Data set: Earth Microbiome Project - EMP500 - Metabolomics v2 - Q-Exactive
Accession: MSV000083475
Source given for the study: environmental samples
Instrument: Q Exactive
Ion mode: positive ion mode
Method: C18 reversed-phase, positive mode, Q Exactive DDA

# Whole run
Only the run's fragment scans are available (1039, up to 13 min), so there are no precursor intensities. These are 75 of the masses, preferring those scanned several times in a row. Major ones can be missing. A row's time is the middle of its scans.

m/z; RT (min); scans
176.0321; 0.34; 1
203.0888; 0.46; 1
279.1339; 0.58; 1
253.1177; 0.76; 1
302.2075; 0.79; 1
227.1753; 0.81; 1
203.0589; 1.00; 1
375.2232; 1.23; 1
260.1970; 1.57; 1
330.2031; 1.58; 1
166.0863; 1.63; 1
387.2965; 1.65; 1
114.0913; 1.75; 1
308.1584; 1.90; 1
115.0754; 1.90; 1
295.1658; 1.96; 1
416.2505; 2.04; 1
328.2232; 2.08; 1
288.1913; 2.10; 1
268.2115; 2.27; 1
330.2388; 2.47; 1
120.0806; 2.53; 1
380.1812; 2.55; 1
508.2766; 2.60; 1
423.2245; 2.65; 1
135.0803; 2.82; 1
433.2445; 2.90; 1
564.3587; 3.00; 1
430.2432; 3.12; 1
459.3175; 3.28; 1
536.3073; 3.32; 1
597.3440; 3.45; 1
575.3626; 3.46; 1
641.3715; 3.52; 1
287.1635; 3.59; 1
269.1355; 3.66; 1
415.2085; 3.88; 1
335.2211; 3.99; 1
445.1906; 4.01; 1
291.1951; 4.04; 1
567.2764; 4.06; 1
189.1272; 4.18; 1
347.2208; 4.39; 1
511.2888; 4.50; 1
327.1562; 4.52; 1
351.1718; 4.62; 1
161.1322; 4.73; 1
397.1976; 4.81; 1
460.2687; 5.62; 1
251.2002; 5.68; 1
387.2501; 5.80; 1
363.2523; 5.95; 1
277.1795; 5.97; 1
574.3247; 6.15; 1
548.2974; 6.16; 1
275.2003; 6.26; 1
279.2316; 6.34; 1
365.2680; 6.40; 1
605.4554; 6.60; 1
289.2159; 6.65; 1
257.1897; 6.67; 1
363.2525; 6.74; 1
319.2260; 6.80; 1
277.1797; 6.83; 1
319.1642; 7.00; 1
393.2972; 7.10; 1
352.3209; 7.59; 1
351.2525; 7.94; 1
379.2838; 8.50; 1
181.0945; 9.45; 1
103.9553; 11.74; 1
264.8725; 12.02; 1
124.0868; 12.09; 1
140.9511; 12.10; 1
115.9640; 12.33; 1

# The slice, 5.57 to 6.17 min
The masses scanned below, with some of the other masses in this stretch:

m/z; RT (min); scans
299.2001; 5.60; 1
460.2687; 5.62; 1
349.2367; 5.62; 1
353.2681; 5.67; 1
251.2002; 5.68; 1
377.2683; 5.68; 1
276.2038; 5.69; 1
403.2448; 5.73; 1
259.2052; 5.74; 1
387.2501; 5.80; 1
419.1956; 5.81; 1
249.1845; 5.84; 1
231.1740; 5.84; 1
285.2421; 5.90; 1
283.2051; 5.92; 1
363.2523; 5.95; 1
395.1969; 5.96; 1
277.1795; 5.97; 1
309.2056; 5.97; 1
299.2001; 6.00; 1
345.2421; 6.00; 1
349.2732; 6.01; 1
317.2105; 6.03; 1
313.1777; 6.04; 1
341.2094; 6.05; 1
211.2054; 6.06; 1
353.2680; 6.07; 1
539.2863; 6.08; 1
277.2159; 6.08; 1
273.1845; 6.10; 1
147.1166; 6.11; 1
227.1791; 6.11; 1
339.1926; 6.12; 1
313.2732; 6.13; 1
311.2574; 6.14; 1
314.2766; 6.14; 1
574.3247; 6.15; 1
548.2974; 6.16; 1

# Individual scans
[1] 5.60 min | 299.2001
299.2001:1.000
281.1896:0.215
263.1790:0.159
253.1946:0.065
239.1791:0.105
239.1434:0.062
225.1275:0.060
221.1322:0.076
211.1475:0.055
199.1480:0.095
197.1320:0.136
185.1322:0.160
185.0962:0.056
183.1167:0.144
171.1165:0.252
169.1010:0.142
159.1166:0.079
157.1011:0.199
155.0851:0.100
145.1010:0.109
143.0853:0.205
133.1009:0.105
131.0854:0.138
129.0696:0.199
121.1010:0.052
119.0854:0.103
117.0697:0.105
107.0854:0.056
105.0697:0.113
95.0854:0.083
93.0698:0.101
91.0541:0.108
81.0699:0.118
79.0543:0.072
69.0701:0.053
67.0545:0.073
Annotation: The ion is C20H27O2+. Confidence 1.00.
Annotated peaks:
  299.2001 C20H27O2+ (precursor)
  281.1896 C20H25O+ (loss of H2O)
  263.1790 C20H23+ (loss of 2 H2O)
  253.1946 C19H25+ (loss of CH2O2)
  239.1791 C18H23+ (loss of C2H4O2)
  239.1434 C17H19O+ (loss of C3H8O)
  225.1275 C16H17O+ (loss of C4H10O)
  221.1322 C17H17+
  211.1475 C16H19+ (loss of C4H8O2)
  199.1480 C15H19+ (loss of C5H8O2)
  197.1320 C15H17+ (loss of C5H10O2)
  185.1322 C14H17+ (loss of C6H10O2)
  185.0962 C13H13O+ (loss of C7H14O)
  183.1167 C14H15+ (loss of C6H12O2)
  171.1165 C13H15+ (loss of C7H12O2)
  169.1010 C13H13+ (loss of C7H14O2)
  159.1166 C12H15+ (loss of C8H12O2)
  157.1011 C12H13+ (loss of C8H14O2)
  155.0851 C12H11+ (loss of C8H16O2)
  145.1010 C11H13+ (loss of C9H14O2)
  143.0853 C11H11+ (loss of C9H16O2)
  133.1009 C10H13+ (loss of C10H14O2)
  131.0854 C10H11+ (loss of C10H16O2)
  129.0696 C10H9+ (loss of C10H18O2)
  121.1010 C9H13+ (loss of C11H14O2)
  119.0854 C9H11+ (loss of C11H16O2)
  117.0697 C9H9+ (loss of C11H18O2)
  107.0854 C8H11+ (loss of C12H16O2)
  105.0697 C8H9+ (loss of C12H18O2)
  95.0854 C7H11+
  93.0698 C7H9+
  91.0541 C7H7+
  81.0699 C6H9+
  79.0543 C6H7+
  69.0701 C5H9+
  67.0545 C5H7+

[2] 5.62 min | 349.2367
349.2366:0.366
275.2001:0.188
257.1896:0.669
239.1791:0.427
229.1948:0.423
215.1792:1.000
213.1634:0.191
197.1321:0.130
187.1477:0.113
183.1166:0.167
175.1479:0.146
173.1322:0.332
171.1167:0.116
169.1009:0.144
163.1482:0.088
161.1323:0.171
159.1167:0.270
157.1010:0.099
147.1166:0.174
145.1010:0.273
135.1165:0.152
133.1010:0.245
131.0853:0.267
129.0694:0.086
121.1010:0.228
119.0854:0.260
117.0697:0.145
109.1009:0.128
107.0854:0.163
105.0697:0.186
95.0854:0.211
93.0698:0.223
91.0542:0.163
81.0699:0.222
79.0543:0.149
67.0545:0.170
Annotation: The ion is C21H33O4+. Confidence 1.00.
Annotated peaks:
  349.2366 C21H33O4+ (precursor)
  275.2001 C18H27O2+ (loss of C3H6O2)
  257.1896 C18H25O+ (loss of C3H8O3)
  239.1791 C18H23+
  229.1948 C17H25+ (loss of C4H8O4)
  215.1792 C16H23+ (loss of C5H10O4)
  213.1634 C16H21+ (loss of C5H12O4)
  187.1477 C14H19+ (loss of C7H14O4)
  183.1166 C14H15+
  175.1479 C13H19+ (loss of C8H14O4)
  173.1322 C13H17+ (loss of C8H16O4)
  171.1167 C13H15+ (loss of C8H18O4)
  169.1009 C13H13+
  163.1482 C12H19+ (loss of C9H14O4)
  161.1323 C12H17+ (loss of C9H16O4)
  159.1167 C12H15+ (loss of C9H18O4)
  157.1010 C12H13+ (loss of C9H20O4)
  147.1166 C11H15+
  145.1010 C11H13+
  135.1165 C10H15+
  133.1010 C10H13+
  131.0853 C10H11+
  129.0694 C10H9+
  121.1010 C9H13+
  119.0854 C9H11+
  117.0697 C9H9+
  109.1009 C8H13+
  107.0854 C8H11+
  105.0697 C8H9+
  95.0854 C7H11+
  93.0698 C7H9+
  91.0542 C7H7+
  81.0699 C6H9+
  79.0543 C6H7+
  67.0545 C5H7+

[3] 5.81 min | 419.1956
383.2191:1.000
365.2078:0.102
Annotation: C22H33ClNaO4+; most likely C22H33ClO4 as [M+Na]+. No structure assigned. A better scan would help confirm this. Confidence 0.78.
Annotated peaks:
  383.2191 C22H32NaO4+ (loss of HCl)

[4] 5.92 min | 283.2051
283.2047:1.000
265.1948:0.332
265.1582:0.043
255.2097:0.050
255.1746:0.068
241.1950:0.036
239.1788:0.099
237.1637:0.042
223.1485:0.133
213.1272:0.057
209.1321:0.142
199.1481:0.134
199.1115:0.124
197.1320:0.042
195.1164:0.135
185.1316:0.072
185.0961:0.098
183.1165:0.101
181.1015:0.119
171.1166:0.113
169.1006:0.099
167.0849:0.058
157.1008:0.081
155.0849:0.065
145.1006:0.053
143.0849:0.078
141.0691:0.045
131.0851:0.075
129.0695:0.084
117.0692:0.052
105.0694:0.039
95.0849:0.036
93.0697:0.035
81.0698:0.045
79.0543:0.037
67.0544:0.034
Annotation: The ion is C20H27O+. Confidence 1.00.
Annotated peaks:
  283.2047 C20H27O+ (precursor)
  265.1948 C20H25+ (loss of H2O)
  255.2097 C19H27+ (loss of CO)
  255.1746 C18H23O+ (loss of C2H4)
  241.1950 C18H25+ (loss of C2H2O)
  239.1788 C18H23+ (loss of C2H4O)
  237.1637 C18H21+ (loss of C2H6O)
  223.1485 C17H19+ (loss of C3H8O)
  213.1272 C15H17O+ (loss of C5H10)
  209.1321 C16H17+ (loss of C4H10O)
  199.1481 C15H19+ (loss of C5H8O)
  199.1115 C14H15O+ (loss of C6H12)
  197.1320 C15H17+ (loss of C5H10O)
  195.1164 C15H15+ (loss of C5H12O)
  185.1316 C14H17+ (loss of C6H10O)
  185.0961 C13H13O+ (loss of C7H14)
  183.1165 C14H15+ (loss of C6H12O)
  181.1015 C14H13+ (loss of C6H14O)
  171.1166 C13H15+ (loss of C7H12O)
  169.1006 C13H13+ (loss of C7H14O)
  167.0849 C13H11+ (loss of C7H16O)
  157.1008 C12H13+ (loss of C8H14O)
  155.0849 C12H11+ (loss of C8H16O)
  145.1006 C11H13+ (loss of C9H14O)
  143.0849 C11H11+ (loss of C9H16O)
  141.0691 C11H9+ (loss of C9H18O)
  131.0851 C10H11+ (loss of C10H16O)
  129.0695 C10H9+ (loss of C10H18O)
  117.0692 C9H9+ (loss of C11H18O)
  105.0694 C8H9+ (loss of C12H18O)
  95.0849 C7H11+ (loss of C13H16O)
  93.0697 C7H9+ (loss of C13H18O)
  81.0698 C6H9+
  79.0543 C6H7+
  67.0544 C5H7+

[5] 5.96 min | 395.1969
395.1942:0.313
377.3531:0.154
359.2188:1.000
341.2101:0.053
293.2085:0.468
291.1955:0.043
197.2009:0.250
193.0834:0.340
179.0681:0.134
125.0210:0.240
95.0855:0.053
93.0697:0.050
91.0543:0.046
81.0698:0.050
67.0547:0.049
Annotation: By mass alone: 95.0855 C7H11+, 93.0697 C7H9+.

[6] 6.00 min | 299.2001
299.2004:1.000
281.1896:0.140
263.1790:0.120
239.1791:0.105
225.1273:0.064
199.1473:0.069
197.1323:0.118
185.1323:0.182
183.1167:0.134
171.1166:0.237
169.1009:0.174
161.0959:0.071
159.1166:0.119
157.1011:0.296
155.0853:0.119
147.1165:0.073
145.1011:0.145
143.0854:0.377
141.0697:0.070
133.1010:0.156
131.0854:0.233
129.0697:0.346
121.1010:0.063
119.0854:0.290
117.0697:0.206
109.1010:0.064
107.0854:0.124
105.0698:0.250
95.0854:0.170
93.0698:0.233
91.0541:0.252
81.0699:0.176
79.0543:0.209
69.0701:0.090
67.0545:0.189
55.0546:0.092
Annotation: The ion is C20H27O2+. Confidence 1.00.
Annotated peaks:
  299.2004 C20H27O2+ (precursor)
  281.1896 C20H25O+ (loss of H2O)
  263.1790 C20H23+ (loss of 2 H2O)
  239.1791 C18H23+ (loss of C2H4O2)
  225.1273 C16H17O+ (loss of C4H10O)
  199.1473 C15H19+ (loss of C5H8O2)
  197.1323 C15H17+ (loss of C5H10O2)
  185.1323 C14H17+ (loss of C6H10O2)
  183.1167 C14H15+ (loss of C6H12O2)
  171.1166 C13H15+ (loss of C7H12O2)
  169.1009 C13H13+ (loss of C7H14O2)
  161.0959 C11H13O+ (loss of C9H14O)
  159.1166 C12H15+ (loss of C8H12O2)
  157.1011 C12H13+ (loss of C8H14O2)
  155.0853 C12H11+ (loss of C8H16O2)
  147.1165 C11H15+ (loss of C9H12O2)
  145.1011 C11H13+ (loss of C9H14O2)
  143.0854 C11H11+ (loss of C9H16O2)
  141.0697 C11H9+ (loss of C9H18O2)
  133.1010 C10H13+ (loss of C10H14O2)
  131.0854 C10H11+ (loss of C10H16O2)
  129.0697 C10H9+ (loss of C10H18O2)
  121.1010 C9H13+ (loss of C11H14O2)
  119.0854 C9H11+ (loss of C11H16O2)
  117.0697 C9H9+ (loss of C11H18O2)
  109.1010 C8H13+ (loss of C12H14O2)
  107.0854 C8H11+ (loss of C12H16O2)
  105.0698 C8H9+ (loss of C12H18O2)
  95.0854 C7H11+
  93.0698 C7H9+
  91.0541 C7H7+
  81.0699 C6H9+
  79.0543 C6H7+
  69.0701 C5H9+
  67.0545 C5H7+
  55.0546 C4H7+

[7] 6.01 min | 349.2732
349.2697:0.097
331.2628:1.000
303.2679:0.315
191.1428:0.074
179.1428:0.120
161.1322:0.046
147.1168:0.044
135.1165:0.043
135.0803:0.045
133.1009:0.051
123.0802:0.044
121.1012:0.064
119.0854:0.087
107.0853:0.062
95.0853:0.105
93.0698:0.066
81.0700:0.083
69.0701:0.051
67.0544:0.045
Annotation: The ion is C22H37O3+. Confidence 1.00.
Annotated peaks:
  349.2697 C22H37O3+ (precursor)
  331.2628 C22H35O2+ (loss of H2O)
  303.2679 C21H35O+ (loss of CH2O2)
  191.1428 C13H19O+ (loss of C9H18O2)
  179.1428 C12H19O+ (loss of C10H18O2)
  161.1322 C12H17+ (loss of C10H20O3)
  147.1168 C11H15+
  135.1165 C10H15+
  135.0803 C9H11O+
  133.1009 C10H13+
  123.0802 C8H11O+
  121.1012 C9H13+
  119.0854 C9H11+
  107.0853 C8H11+
  95.0853 C7H11+
  93.0698 C7H9+
  81.0700 C6H9+
  69.0701 C5H9+
  67.0544 C5H7+

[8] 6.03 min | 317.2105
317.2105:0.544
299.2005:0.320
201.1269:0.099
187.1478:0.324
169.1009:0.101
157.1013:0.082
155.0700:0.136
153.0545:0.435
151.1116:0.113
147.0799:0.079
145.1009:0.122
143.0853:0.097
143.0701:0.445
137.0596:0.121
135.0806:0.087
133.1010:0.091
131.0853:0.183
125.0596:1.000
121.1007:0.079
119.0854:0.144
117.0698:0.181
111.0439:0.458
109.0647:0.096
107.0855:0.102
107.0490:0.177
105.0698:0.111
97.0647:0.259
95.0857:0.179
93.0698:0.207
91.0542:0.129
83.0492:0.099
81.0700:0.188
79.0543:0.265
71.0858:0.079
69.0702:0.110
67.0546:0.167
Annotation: The ion is C20H29O3+. Confidence 1.00.
Annotated peaks:
  317.2105 C20H29O3+ (precursor)
  299.2005 C20H27O2+ (loss of H2O)
  201.1269 C14H17O+ (loss of C6H12O2)
  187.1478 C14H19+ (loss of C6H10O3)
  169.1009 C13H13+ (loss of C7H16O3)
  157.1013 C12H13+ (loss of C8H16O3)
  155.0700 C8H11O3+ (loss of C12H18)
  153.0545 C8H9O3+ (loss of C12H20)
  151.1116 C10H15O+ (loss of C10H14O2)
  147.0799 C10H11O+ (loss of C10H18O2)
  145.1009 C11H13+ (loss of C9H16O3)
  143.0853 C11H11+ (loss of C9H18O3)
  143.0701 C7H11O3+ (loss of C13H18)
  137.0596 C8H9O2+ (loss of C12H20O)
  135.0806 C9H11O+ (loss of C11H18O2)
  133.1010 C10H13+ (loss of C10H16O3)
  131.0853 C10H11+ (loss of C10H18O3)
  125.0596 C7H9O2+ (loss of C13H20O)
  121.1007 C9H13+ (loss of C11H16O3)
  119.0854 C9H11+ (loss of C11H18O3)
  117.0698 C9H9+
  111.0439 C6H7O2+
  109.0647 C7H9O+
  107.0855 C8H11+
  107.0490 C7H7O+
  105.0698 C8H9+
  97.0647 C6H9O+
  95.0857 C7H11+
  93.0698 C7H9+
  91.0542 C7H7+
  83.0492 C5H7O+
  81.0700 C6H9+
  79.0543 C6H7+
  71.0858 C5H11+
  69.0702 C5H9+
  67.0546 C5H7+

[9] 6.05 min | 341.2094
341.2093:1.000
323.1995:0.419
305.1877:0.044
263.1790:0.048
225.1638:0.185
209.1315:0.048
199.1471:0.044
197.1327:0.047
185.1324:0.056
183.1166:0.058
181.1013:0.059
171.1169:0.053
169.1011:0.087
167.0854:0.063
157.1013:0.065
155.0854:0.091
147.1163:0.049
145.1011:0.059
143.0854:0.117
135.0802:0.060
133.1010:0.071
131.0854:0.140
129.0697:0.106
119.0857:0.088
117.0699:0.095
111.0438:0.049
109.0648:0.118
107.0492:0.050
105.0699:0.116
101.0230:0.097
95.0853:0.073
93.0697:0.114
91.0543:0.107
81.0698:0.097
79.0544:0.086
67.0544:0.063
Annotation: Precursor ion composition C22H29O3+; no structure assigned.
Annotated peaks:
  341.2093 C22H29O3+ (precursor)
  323.1995 C22H27O2+ (loss of H2O)
  263.1790 C20H23+ (loss of C2H6O3)
  225.1638 C17H21+ (loss of C5H8O3)
  209.1315 C16H17+ (loss of C6H12O3)
  199.1471 C15H19+ (loss of C7H10O3)
  197.1327 C15H17+ (loss of C7H12O3)
  185.1324 C14H17+ (loss of C8H12O3)
  183.1166 C14H15+ (loss of C8H14O3)
  181.1013 C14H13+ (loss of C8H16O3)
  171.1169 C13H15+ (loss of C9H14O3)
  169.1011 C13H13+ (loss of C9H16O3)
  167.0854 C13H11+ (loss of C9H18O3)
  157.1013 C12H13+ (loss of C10H16O3)
  155.0854 C12H11+ (loss of C10H18O3)
  147.1163 C11H15+ (loss of C11H14O3)
  145.1011 C11H13+ (loss of C11H16O3)
  143.0854 C11H11+ (loss of C11H18O3)
  135.0802 C9H11O+
  133.1010 C10H13+
  131.0854 C10H11+
  129.0697 C10H9+
  119.0857 C9H11+
  117.0699 C9H9+
  111.0438 C6H7O2+
  109.0648 C7H9O+
  107.0492 C7H7O+
  105.0699 C8H9+
  101.0230 C4H5O3+
  95.0853 C7H11+
  93.0697 C7H9+
  91.0543 C7H7+
  81.0698 C6H9+
  79.0544 C6H7+
  67.0544 C5H7+

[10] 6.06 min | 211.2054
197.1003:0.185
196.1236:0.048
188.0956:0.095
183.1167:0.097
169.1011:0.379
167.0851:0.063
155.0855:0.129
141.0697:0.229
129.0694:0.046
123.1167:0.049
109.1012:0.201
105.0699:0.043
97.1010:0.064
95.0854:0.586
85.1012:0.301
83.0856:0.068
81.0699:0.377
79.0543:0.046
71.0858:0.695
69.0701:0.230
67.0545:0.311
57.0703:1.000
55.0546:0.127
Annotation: Tentatively Myristic acid, CCCCCCCCCCCCCC(=O)O or a related isomer (C14H28O2, [M+H-H2O]+). Confidence 0.53.
Candidates for C14H28O2 [M+H-H2O]+, with the chance of each:
  Myristic acid, CCCCCCCCCCCCCC(=O)O, p=35%
  2-hydroxytetradecan-5-one, CCCCCCCCCC(=O)CCC(C)O, p=8%
  1-hydroxytetradecan-4-one, CCCCCCCCCCC(=O)CCCO, p=5%
  other, p=52%
Annotated peaks:
  123.1167 C9H15+ (loss of C5H12O)
  109.1012 C8H13+ (loss of C6H14O)
  97.1010 C7H13+ (loss of C7H14O)
  95.0854 C7H11+ (loss of C7H16O)
  85.1012 C6H13+ (loss of C8H14O)
  83.0856 C6H11+ (loss of C8H16O)
  81.0699 C6H9+ (loss of C8H18O)
  79.0543 C6H7+
  71.0858 C5H11+ (loss of C9H16O)
  69.0701 C5H9+ (loss of C9H18O)
  67.0545 C5H7+ (loss of C9H20O)
  57.0703 C4H9+ (loss of C10H18O)
  55.0546 C4H7+ (loss of C10H20O)

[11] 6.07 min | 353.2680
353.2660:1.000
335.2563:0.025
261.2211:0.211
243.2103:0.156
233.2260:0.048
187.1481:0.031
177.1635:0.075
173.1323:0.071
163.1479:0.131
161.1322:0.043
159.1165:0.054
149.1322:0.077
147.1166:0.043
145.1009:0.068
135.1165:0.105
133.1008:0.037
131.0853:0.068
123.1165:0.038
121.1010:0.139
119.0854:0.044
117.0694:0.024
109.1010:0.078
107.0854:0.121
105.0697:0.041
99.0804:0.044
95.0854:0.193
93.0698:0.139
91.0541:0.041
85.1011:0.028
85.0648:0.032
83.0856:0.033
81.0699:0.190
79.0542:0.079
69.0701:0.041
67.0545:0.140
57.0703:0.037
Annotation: MG 18:3, C21H36O4, [M+H]+ (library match). Compound class: monoacylglycerol.
Annotated peaks:
  353.2660 C21H37O4+ (precursor)
  261.2211 C18H29O+ (loss of C3H8O3)
  243.2103 C18H27+
  233.2260 C17H29+ (loss of C4H8O4)
  187.1481 C14H19+
  177.1635 C13H21+ (loss of C8H16O4)
  173.1323 C13H17+
  163.1479 C12H19+ (loss of C9H18O4)
  161.1322 C12H17+ (loss of C9H20O4)
  159.1165 C12H15+
  149.1322 C11H17+
  147.1166 C11H15+
  145.1009 C11H13+
  135.1165 C10H15+
  133.1008 C10H13+
  131.0853 C10H11+
  123.1165 C9H15+
  121.1010 C9H13+
  119.0854 C9H11+
  117.0694 C9H9+
  109.1010 C8H13+
  107.0854 C8H11+
  105.0697 C8H9+
  99.0804 C6H11O+
  95.0854 C7H11+
  93.0698 C7H9+
  91.0541 C7H7+
  85.0648 C5H9O+
  83.0856 C6H11+
  81.0699 C6H9+
  79.0542 C6H7+
  69.0701 C5H9+
  67.0545 C5H7+
  57.0703 C4H9+

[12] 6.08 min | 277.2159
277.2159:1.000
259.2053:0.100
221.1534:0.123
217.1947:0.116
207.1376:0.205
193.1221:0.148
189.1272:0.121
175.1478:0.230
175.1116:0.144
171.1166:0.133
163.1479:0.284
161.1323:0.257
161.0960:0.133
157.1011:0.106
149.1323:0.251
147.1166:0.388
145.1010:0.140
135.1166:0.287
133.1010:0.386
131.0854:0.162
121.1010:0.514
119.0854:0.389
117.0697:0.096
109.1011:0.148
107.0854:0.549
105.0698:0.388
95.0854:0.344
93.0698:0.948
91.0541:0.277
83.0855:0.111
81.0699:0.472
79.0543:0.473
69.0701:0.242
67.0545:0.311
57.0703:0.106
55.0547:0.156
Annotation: The ion is C18H29O2+. Confidence 1.00.
Annotated peaks:
  277.2159 C18H29O2+ (precursor)
  259.2053 C18H27O+ (loss of H2O)
  221.1534 C14H21O2+ (loss of C4H8)
  217.1947 C16H25+ (loss of C2H4O2)
  207.1376 C13H19O2+ (loss of C5H10)
  193.1221 C12H17O2+ (loss of C6H12)
  189.1272 C13H17O+ (loss of C5H12O)
  175.1478 C13H19+ (loss of C5H10O2)
  175.1116 C12H15O+ (loss of C6H14O)
  163.1479 C12H19+ (loss of C6H10O2)
  161.1323 C12H17+ (loss of C6H12O2)
  161.0960 C11H13O+ (loss of C7H16O)
  149.1323 C11H17+ (loss of C7H12O2)
  147.1166 C11H15+ (loss of C7H14O2)
  145.1010 C11H13+ (loss of C7H16O2)
  135.1166 C10H15+ (loss of C8H14O2)
  133.1010 C10H13+ (loss of C8H16O2)
  131.0854 C10H11+ (loss of C8H18O2)
  121.1010 C9H13+ (loss of C9H16O2)
  119.0854 C9H11+ (loss of C9H18O2)
  117.0697 C9H9+ (loss of C9H20O2)
  109.1011 C8H13+ (loss of C10H16O2)
  107.0854 C8H11+ (loss of C10H18O2)
  105.0698 C8H9+ (loss of C10H20O2)
  95.0854 C7H11+ (loss of C11H18O2)
  93.0698 C7H9+ (loss of C11H20O2)
  91.0541 C7H7+ (loss of C11H22O2)
  83.0855 C6H11+ (loss of C12H18O2)
  81.0699 C6H9+ (loss of C12H20O2)
  79.0543 C6H7+ (loss of C12H22O2)
  69.0701 C5H9+
  67.0545 C5H7+
  57.0703 C4H9+
  55.0547 C4H7+

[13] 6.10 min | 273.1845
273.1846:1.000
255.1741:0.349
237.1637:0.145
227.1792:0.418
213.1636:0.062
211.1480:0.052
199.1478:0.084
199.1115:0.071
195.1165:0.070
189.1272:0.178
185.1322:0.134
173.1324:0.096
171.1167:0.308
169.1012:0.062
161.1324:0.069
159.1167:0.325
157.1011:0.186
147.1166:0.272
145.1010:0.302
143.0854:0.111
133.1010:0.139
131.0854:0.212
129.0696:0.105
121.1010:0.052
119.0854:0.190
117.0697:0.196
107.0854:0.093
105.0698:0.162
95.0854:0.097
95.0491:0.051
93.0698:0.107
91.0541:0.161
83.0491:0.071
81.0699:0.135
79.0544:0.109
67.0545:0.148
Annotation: The ion is C18H25O2+. Confidence 1.00.
Annotated peaks:
  273.1846 C18H25O2+ (precursor)
  255.1741 C18H23O+ (loss of H2O)
  237.1637 C18H21+ (loss of 2 H2O)
  227.1792 C17H23+ (loss of CH2O2)
  213.1636 C16H21+ (loss of C2H4O2)
  211.1480 C16H19+ (loss of C2H6O2)
  199.1478 C15H19+ (loss of C3H6O2)
  199.1115 C14H15O+ (loss of C4H10O)
  195.1165 C15H15+
  189.1272 C13H17O+ (loss of C5H8O)
  185.1322 C14H17+ (loss of C4H8O2)
  173.1324 C13H17+ (loss of C5H8O2)
  171.1167 C13H15+ (loss of C5H10O2)
  169.1012 C13H13+ (loss of C5H12O2)
  161.1324 C12H17+ (loss of C6H8O2)
  159.1167 C12H15+ (loss of C6H10O2)
  157.1011 C12H13+ (loss of C6H12O2)
  147.1166 C11H15+ (loss of C7H10O2)
  145.1010 C11H13+ (loss of C7H12O2)
  143.0854 C11H11+ (loss of C7H14O2)
  133.1010 C10H13+ (loss of C8H12O2)
  131.0854 C10H11+ (loss of C8H14O2)
  129.0696 C10H9+ (loss of C8H16O2)
  121.1010 C9H13+ (loss of C9H12O2)
  119.0854 C9H11+ (loss of C9H14O2)
  117.0697 C9H9+ (loss of C9H16O2)
  107.0854 C8H11+ (loss of C10H14O2)
  105.0698 C8H9+ (loss of C10H16O2)
  95.0854 C7H11+ (loss of C11H14O2)
  95.0491 C6H7O+ (loss of C12H18O)
  93.0698 C7H9+ (loss of C11H16O2)
  91.0541 C7H7+ (loss of C11H18O2)
  83.0491 C5H7O+ (loss of C13H18O)
  81.0699 C6H9+ (loss of C12H16O2)
  79.0544 C6H7+ (loss of C12H18O2)
  67.0545 C5H7+

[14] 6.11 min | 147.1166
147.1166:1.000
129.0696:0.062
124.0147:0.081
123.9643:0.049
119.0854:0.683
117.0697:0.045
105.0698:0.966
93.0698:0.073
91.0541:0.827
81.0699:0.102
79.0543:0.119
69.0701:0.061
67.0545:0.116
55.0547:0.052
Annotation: The ion is C11H15+. Confidence 1.00.
Annotated peaks:
  147.1166 C11H15+ (precursor)
  119.0854 C9H11+ (loss of C2H4)
  117.0697 C9H9+ (loss of C2H6)
  105.0698 C8H9+ (loss of C3H6)
  93.0698 C7H9+ (loss of C4H6)
  91.0541 C7H7+ (loss of C4H8)
  81.0699 C6H9+ (loss of C5H6)
  79.0543 C6H7+ (loss of C5H8)
  69.0701 C5H9+ (loss of C6H6)
  67.0545 C5H7+ (loss of C6H8)
  55.0547 C4H7+ (loss of C7H8)

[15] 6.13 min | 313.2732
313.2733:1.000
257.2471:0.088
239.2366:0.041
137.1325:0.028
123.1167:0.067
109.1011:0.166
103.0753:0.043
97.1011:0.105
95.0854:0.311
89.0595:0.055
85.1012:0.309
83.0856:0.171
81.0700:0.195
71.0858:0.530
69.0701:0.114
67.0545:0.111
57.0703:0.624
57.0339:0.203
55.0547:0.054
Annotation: The ion is C19H37O3+. Confidence 1.00. Likely class: Glycerolipids.
Annotated peaks:
  313.2733 C19H37O3+ (precursor)
  257.2471 C16H33O2+ (loss of C3H4O)
  239.2366 C16H31O+ (loss of C3H6O2)
  137.1325 C10H17+ (loss of C9H20O3)
  123.1167 C9H15+ (loss of C10H22O3)
  109.1011 C8H13+
  103.0753 C5H11O2+
  97.1011 C7H13+
  95.0854 C7H11+
  85.1012 C6H13+
  83.0856 C6H11+
  81.0700 C6H9+
  71.0858 C5H11+
  69.0701 C5H9+
  67.0545 C5H7+
  57.0703 C4H9+
  57.0339 C3H5O+
  55.0547 C4H7+

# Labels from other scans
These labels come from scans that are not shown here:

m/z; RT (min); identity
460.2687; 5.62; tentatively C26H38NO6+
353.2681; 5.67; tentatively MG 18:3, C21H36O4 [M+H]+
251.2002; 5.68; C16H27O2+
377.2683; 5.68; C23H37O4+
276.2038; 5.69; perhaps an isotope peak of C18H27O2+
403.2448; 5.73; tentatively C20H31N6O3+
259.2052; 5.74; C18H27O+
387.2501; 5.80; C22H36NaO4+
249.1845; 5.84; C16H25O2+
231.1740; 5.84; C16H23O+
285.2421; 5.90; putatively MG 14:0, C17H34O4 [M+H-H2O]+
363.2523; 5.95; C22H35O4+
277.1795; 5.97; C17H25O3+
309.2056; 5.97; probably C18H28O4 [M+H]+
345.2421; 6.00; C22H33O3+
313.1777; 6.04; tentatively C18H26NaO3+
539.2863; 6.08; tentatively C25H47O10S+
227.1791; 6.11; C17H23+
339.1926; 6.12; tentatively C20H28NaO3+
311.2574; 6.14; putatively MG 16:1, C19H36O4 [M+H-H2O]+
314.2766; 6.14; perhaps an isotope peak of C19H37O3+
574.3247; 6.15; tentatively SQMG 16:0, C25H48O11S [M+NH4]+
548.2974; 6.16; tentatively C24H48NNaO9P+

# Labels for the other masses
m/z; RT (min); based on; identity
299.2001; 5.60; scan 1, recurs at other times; C20H27O2+ (perhaps background, or a peak's tail)
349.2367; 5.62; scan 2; C21H33O4+
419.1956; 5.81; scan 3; probably C22H33ClO4 [M+Na]+
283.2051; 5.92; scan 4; C20H27O+
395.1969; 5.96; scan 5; unknown
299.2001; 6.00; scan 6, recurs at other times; C20H27O2+ (perhaps background, or a peak's tail)
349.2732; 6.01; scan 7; C22H37O3+
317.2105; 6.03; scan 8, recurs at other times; C20H29O3+ (perhaps background, or a peak's tail)
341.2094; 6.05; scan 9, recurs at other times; C22H29O3+ (perhaps background, or a peak's tail)
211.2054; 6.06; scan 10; tentatively Myristic acid or an isomer, C14H28O2 [M+H-H2O]+
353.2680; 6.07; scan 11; putatively MG 18:3, C21H36O4 [M+H]+
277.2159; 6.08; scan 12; C18H29O2+
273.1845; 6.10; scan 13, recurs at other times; C18H25O2+ (perhaps background, or a peak's tail)
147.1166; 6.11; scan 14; C11H15+
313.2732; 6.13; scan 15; C19H37O3+